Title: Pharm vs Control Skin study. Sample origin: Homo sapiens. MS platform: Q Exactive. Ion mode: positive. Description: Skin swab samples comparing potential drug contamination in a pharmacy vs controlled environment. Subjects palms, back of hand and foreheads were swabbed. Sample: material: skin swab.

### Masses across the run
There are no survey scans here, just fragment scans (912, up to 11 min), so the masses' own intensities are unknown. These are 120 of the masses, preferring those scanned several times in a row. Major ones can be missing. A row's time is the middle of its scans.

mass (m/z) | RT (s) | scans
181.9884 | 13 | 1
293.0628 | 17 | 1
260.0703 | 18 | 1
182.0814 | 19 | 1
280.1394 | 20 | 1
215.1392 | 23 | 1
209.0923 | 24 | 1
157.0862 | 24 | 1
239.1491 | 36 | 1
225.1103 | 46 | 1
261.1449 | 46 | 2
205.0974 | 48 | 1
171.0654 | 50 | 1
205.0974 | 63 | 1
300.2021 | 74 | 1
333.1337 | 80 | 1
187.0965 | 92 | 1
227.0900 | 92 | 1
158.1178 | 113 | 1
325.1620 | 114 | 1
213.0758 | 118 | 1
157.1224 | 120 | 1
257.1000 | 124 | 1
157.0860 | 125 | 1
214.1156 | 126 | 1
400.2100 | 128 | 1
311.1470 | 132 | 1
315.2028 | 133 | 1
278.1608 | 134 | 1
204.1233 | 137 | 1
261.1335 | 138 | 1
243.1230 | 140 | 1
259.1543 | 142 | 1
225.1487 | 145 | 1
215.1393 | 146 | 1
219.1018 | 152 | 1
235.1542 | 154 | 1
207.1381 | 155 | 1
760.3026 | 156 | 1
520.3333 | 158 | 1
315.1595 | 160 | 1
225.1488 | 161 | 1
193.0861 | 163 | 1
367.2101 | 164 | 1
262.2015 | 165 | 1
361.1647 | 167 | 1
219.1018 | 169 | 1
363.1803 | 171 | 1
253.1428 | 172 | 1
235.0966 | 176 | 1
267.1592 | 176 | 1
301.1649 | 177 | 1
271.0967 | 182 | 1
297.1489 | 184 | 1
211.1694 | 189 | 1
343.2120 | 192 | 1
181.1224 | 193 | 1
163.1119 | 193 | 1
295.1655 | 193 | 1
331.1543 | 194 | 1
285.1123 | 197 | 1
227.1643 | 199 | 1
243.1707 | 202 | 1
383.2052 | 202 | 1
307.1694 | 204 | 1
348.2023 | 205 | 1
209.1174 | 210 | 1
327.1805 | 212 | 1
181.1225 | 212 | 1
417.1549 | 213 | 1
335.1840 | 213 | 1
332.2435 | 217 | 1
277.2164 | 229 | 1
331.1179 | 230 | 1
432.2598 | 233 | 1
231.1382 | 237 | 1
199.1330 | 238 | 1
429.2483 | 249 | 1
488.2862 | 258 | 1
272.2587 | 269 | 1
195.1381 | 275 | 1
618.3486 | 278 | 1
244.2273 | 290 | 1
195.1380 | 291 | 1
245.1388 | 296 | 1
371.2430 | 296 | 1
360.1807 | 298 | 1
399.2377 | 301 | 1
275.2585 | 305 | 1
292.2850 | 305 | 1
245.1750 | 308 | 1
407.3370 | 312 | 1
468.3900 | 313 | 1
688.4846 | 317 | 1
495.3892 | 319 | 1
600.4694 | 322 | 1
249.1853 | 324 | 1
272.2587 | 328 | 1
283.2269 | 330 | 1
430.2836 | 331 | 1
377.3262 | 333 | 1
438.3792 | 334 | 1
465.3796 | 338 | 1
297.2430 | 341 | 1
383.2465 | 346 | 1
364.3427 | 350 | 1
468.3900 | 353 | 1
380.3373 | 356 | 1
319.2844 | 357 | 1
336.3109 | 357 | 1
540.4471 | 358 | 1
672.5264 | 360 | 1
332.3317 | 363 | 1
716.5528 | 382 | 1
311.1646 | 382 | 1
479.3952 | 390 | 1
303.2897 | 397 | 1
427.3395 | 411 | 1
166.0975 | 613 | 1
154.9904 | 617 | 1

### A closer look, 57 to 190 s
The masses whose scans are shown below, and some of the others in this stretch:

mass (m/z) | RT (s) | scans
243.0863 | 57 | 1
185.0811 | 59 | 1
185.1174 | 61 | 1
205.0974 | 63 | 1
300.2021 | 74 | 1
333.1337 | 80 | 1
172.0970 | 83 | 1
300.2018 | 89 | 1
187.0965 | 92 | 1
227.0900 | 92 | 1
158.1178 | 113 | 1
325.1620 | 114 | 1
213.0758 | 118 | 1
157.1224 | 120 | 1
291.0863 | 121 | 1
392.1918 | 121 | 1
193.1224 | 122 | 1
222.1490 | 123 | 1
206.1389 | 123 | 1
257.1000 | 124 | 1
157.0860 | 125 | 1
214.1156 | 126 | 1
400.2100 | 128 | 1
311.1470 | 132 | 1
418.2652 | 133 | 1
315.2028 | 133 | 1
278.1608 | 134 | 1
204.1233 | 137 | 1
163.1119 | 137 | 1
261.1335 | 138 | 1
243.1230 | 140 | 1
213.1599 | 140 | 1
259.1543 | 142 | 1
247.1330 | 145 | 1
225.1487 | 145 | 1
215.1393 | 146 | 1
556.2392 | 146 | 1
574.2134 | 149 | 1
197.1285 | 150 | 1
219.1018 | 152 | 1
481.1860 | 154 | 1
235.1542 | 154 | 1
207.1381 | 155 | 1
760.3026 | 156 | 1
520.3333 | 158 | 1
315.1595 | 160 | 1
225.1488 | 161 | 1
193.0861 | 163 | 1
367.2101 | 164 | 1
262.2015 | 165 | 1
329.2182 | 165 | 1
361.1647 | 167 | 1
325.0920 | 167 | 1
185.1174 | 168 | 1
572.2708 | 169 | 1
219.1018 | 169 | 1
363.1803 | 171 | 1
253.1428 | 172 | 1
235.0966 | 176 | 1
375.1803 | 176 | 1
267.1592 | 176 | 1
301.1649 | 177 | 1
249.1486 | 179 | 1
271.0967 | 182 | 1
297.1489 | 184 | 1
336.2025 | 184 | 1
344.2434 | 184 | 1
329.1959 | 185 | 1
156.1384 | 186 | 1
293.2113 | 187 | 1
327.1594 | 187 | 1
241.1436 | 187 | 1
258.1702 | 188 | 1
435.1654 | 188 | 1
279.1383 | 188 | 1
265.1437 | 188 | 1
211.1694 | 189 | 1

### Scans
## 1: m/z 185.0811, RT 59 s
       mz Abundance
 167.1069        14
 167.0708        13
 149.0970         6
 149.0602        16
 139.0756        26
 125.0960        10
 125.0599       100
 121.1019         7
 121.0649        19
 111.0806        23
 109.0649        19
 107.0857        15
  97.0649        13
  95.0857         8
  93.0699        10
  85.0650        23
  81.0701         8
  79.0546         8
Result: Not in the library, but it fragments like Hydroxyphenyllactic acid (O=C(O)C(O)Cc1ccc(O)cc1) offset by +2.0157 = +H2. So [M+H]+ of C9H12O4. The link is tentative.

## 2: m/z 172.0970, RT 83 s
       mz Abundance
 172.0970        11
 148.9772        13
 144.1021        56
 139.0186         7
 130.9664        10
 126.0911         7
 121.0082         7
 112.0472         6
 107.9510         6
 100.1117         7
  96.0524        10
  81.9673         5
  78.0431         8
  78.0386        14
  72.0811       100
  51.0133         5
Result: Ion formula C8H14NO3+; adduct and structure open.

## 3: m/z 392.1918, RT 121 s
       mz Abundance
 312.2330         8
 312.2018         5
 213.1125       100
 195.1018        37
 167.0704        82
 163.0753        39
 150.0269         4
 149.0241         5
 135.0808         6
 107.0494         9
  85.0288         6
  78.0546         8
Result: Ion formula C17H30NO9+; adduct and structure open. Likely class: Organooxygen compounds.

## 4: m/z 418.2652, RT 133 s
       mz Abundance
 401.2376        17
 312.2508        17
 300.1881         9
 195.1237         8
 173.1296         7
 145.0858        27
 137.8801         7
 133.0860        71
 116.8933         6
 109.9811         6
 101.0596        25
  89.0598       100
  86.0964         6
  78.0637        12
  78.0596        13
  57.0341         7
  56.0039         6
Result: Likely formula C17H36O10 ([M+NH4]+, ion C17H40NO10+). Likely class: Glycerolipids.
Ranked candidates for C17H36O10 [M+NH4]+:
0.14 OCCOCCOCCOCCOCC(O)COCCOCCOCCO (in silico)
0.86 not listed

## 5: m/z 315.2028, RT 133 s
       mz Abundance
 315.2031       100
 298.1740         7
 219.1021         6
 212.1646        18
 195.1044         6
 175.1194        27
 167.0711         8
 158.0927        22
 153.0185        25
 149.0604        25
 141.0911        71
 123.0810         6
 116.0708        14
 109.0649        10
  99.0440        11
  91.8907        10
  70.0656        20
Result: Likely formula C14H26N4O4 ([M+H]+, ion C14H27N4O4+). Likely class: Carboxylic acids and derivatives.
Ranked candidates for C14H26N4O4 [M+H]+:
0.13 CCCCC(=O)CCC(=O)NC(CCCNC(=N)N)C(=O)O (in silico)
0.04 CCCCCC(=O)CC(=O)NC(CCCNC(=N)N)C(=O)O (in silico)
0.03 CCCC(=O)CCCC(=O)NC(CCCNC(=N)N)C(=O)O (in silico)
0.80 not listed

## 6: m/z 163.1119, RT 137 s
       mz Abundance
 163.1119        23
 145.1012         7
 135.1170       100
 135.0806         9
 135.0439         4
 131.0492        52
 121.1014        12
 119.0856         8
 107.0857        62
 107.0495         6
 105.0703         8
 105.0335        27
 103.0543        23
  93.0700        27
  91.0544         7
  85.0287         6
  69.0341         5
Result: Ion formula C11H15O+; adduct and structure open.

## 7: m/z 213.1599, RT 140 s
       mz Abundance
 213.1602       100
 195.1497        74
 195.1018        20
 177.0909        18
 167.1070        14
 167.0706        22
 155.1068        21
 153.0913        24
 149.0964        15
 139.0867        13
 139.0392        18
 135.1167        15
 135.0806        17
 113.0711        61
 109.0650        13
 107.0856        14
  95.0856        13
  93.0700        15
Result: Likely formula C11H20N2O2 ([M+H]+, ion C11H21N2O2+).
Ranked candidates for C11H20N2O2 [M+H]+:
0.21 4-methyl-5-(6-oxoheptyl)imidazolidin-2-one, CC(=O)CCCCCC1NC(=O)NC1C
0.04 4-(4,4-dimethyl-3-oxopentyl)-5-methylimidazolidin-2-one, CC1NC(=O)NC1CCC(=O)C(C)(C)C
0.75 not listed

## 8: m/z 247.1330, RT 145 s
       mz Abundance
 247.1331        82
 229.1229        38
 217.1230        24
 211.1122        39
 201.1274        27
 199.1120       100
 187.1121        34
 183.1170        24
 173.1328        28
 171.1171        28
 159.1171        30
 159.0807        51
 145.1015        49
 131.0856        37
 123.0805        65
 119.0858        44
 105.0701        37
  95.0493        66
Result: Level 3: related to the [M+H-2H2O]+ ion of Dihydroartemisinin, CC1CCC2C(C)C(O)OC3OC4(C)CCC1C32OO4, with -H2 (-2.0157 Da). That gives C15H19O3+. The link is tentative.

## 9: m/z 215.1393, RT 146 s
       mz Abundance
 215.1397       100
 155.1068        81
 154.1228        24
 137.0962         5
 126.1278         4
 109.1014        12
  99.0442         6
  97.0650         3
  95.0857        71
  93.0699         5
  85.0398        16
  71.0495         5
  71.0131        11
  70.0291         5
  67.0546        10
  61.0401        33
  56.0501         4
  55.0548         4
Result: Tentatively Dethiobiotin, CC1NC(=O)NC1CCCCCC(=O)O (C10H18N2O3, [M+H]+).
Ranked candidates for C10H18N2O3 [M+H]+:
0.59 Dethiobiotin, CC1NC(=O)NC1CCCCCC(=O)O
0.41 not listed

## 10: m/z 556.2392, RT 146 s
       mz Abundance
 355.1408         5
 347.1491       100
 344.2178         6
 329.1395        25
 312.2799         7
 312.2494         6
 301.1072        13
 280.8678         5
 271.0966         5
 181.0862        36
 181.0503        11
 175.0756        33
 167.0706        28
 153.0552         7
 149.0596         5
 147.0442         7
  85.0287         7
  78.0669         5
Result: Likely formula C26H34O12 ([M+NH4]+, ion C26H38NO12+). Likely class: 2-arylbenzofuran flavonoids.

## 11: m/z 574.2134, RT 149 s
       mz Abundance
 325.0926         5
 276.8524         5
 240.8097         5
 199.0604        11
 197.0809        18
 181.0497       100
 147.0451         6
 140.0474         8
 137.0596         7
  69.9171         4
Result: Likely formula C25H32O14 ([M+NH4]+, ion C25H36NO14+). Likely class: Tannins.

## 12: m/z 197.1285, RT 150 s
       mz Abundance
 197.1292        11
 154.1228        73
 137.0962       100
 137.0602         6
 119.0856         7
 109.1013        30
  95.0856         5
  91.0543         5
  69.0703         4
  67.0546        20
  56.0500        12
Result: Appears at about the same time as scan 9, and together they fit one molecule, C10H18N2O3, as [M+H]+ there and [M+H-H2O]+ here. So this ion is probably C10H17N2O2+.

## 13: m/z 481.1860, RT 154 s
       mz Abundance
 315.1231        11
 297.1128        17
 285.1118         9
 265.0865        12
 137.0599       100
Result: Tentative composition C27H29O8+.

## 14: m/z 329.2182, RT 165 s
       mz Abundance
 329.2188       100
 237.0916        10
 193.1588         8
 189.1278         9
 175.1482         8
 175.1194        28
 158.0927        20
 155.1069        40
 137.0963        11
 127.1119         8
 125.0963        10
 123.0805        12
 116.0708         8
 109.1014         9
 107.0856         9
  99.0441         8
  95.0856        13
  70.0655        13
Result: Likely formula C15H28N4O4 ([M+H]+, ion C15H29N4O4+). Likely class: Carboxylic acids and derivatives.

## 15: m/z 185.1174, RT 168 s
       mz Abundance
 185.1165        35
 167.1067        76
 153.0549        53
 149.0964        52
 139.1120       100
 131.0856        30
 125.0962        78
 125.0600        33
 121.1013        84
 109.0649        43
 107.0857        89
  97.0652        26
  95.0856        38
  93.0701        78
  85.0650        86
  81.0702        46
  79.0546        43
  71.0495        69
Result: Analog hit: 3-hydroxy-4-decenoic acid | CCCCCC=CC(O)CC(=O)O | [M+H-H2O]+ | delta +15.9949 | +O. That gives C10H17O3+. Treat the relationship as a lead only.

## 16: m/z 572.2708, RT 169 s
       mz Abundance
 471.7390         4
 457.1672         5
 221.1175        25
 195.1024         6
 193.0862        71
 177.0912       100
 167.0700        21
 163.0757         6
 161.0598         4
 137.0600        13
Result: Likely formula C27H38O12 ([M+NH4]+, ion C27H42NO12+).

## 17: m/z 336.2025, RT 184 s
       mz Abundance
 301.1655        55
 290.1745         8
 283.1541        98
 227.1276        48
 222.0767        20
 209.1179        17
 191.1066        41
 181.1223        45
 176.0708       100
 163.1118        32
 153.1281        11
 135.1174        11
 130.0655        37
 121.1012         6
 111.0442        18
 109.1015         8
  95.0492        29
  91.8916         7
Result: Ion formula C15H30NO7+; adduct and structure open.

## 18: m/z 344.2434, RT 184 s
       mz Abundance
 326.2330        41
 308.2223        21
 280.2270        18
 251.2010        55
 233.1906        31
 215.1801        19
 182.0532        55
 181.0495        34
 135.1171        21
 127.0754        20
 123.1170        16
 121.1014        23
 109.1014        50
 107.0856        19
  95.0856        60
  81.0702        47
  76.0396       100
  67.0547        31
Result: Likely formula C18H33NO5 ([M+H]+, ion C18H34NO5+). Likely class: Carboxylic acids and derivatives.
Ranked candidates for C18H33NO5 [M+H]+:
0.13 O=C(O)CNC(=O)CCCCCCCCC(=O)CCCCCCO (in silico)
0.87 not listed

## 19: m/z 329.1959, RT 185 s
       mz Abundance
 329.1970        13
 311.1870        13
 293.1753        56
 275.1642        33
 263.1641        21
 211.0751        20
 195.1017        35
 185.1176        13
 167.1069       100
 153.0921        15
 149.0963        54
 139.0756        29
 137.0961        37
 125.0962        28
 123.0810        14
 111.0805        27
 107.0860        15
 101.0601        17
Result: Ion formula C17H29O6+; adduct and structure open.

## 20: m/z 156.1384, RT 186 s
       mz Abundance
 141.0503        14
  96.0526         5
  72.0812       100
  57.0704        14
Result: Ion formula C9H18NO+; adduct and structure open.

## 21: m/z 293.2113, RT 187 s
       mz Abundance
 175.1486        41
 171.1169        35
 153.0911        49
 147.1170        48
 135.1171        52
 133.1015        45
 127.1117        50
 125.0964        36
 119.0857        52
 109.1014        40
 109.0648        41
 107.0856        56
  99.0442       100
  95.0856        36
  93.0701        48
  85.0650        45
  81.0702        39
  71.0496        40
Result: Ion formula C18H29O3+; adduct and structure open.

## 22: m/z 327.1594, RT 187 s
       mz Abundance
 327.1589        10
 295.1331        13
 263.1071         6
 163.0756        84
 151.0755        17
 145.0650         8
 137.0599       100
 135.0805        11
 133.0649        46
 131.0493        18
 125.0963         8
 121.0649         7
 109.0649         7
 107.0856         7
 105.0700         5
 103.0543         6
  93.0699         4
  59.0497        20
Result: Ion formula C20H23O4+; adduct and structure open.

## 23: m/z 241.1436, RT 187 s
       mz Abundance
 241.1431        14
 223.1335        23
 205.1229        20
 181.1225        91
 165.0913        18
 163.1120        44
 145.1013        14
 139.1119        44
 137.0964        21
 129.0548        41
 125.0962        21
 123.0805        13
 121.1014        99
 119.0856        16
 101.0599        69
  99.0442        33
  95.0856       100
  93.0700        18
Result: Ion formula C13H21O4+; adduct and structure open.

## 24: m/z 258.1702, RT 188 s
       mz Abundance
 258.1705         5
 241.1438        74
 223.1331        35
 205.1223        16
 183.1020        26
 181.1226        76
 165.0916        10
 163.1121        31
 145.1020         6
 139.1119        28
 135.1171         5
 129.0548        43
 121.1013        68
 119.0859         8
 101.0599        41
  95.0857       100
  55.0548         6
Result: Ion formula C13H24NO4+; adduct and structure open.

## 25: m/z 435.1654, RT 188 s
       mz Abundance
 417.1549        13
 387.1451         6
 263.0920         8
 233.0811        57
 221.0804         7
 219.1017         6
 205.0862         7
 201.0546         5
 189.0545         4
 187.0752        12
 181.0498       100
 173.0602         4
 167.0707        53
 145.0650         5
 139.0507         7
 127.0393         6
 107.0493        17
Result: Likely formula C22H26O9 ([M+H]+, ion C22H27O9+). Likely class: Furanoid lignans.
Ranked candidates for C22H26O9 [M+H]+:
0.45 Ciwujiatone, COc1cc(C(=O)C2COC(c3cc(OC)c(O)c(OC)c3)C2CO)cc(OC)c1O
0.03 COc1cc(C2OCC3C2COC3(O)c2cc(OC)c(O)c(OC)c2)cc(OC)c1O (in silico)
0.52 not listed

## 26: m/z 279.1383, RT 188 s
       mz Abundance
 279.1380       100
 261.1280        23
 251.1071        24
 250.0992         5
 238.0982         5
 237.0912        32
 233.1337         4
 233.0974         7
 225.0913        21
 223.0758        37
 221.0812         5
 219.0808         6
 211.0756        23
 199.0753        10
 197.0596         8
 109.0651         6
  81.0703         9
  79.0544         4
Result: Ion formula C19H19O2+; adduct and structure open.

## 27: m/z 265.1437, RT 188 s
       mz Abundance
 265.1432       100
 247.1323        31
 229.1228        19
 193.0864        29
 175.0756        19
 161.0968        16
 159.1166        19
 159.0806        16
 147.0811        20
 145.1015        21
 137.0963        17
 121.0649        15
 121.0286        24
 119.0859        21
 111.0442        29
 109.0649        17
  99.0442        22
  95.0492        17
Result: Ion formula C15H21O4+; adduct and structure open.

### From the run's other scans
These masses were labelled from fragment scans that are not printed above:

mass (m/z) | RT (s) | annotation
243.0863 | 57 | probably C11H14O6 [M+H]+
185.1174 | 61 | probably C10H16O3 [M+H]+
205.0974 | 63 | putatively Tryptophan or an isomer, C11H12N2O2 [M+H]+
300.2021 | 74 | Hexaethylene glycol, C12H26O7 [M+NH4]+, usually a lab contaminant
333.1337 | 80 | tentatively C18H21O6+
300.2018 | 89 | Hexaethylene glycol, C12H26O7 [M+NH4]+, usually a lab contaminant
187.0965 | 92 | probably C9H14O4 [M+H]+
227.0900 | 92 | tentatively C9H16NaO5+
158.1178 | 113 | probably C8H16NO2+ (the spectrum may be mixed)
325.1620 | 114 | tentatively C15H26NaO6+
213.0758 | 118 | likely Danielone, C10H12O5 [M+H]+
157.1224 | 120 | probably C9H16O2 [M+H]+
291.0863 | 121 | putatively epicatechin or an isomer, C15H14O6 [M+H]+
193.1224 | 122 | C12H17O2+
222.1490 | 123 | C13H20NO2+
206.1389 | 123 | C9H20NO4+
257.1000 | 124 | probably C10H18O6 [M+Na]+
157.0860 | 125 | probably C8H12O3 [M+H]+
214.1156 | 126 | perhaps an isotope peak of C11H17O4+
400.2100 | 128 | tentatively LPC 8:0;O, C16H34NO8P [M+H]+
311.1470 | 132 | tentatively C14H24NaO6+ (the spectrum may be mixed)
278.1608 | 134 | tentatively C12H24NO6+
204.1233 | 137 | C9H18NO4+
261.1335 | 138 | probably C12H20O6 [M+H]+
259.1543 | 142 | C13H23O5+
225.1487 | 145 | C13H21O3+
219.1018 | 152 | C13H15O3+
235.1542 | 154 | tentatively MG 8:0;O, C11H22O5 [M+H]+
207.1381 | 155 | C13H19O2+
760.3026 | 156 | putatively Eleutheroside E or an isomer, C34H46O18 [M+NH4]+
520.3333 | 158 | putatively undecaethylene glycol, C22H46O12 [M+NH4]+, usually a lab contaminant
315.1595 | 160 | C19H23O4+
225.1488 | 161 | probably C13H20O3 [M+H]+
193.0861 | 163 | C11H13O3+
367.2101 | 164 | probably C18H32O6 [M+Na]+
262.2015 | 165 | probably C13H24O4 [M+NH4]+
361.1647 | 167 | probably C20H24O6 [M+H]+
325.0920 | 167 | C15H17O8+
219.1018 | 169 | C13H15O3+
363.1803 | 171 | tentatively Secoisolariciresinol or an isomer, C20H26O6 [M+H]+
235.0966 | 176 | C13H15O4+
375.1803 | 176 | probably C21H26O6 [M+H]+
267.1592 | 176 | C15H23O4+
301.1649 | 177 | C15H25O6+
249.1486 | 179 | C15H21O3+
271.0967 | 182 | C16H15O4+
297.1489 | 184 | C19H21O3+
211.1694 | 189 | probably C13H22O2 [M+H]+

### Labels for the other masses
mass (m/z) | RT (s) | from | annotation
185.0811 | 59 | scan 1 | probably C9H12O4 [M+H]+
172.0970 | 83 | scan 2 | C8H14NO3+
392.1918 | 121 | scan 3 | C17H30NO9+
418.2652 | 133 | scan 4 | probably C17H36O10 [M+NH4]+
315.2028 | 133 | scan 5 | probably C14H26N4O4 [M+H]+
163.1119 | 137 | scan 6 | C11H15O+
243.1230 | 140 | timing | probably [M+H-H2O]+ of the molecule that gives 261.1335 (C12H20O6)
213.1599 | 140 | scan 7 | probably C11H20N2O2 [M+H]+
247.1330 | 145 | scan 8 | C15H19O3+
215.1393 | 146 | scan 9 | tentatively Dethiobiotin, C10H18N2O3 [M+H]+
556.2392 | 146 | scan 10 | probably C26H34O12 [M+NH4]+
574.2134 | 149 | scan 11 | probably C25H32O14 [M+NH4]+
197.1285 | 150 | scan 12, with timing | probably [M+H-H2O]+ of the molecule that gives 215.1393 (tentatively Dethiobiotin)
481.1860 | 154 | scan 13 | tentatively C27H29O8+
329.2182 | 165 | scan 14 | probably C15H28N4O4 [M+H]+
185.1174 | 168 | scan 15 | C10H17O3+
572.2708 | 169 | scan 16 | probably C27H38O12 [M+NH4]+
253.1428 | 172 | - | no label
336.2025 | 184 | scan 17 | C15H30NO7+
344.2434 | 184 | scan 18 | probably C18H33NO5 [M+H]+
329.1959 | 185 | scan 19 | C17H29O6+
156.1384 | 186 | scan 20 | C9H18NO+
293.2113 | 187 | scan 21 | C18H29O3+
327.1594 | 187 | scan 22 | C20H23O4+
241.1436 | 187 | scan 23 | C13H21O4+
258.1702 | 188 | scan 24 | C13H24NO4+
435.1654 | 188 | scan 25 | probably C22H26O9 [M+H]+
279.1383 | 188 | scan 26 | C19H19O2+
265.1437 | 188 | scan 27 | C15H21O4+

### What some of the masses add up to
- At 138 s, 2 masses probably come from one molecule, C12H20O6: 261.1335 [M+H]+ and 243.1230 [M+H-H2O]+.
- At 146 s, 2 masses probably come from one molecule, tentatively Dethiobiotin (C10H18N2O3): 215.1393 [M+H]+ and 197.1285 [M+H-H2O]+.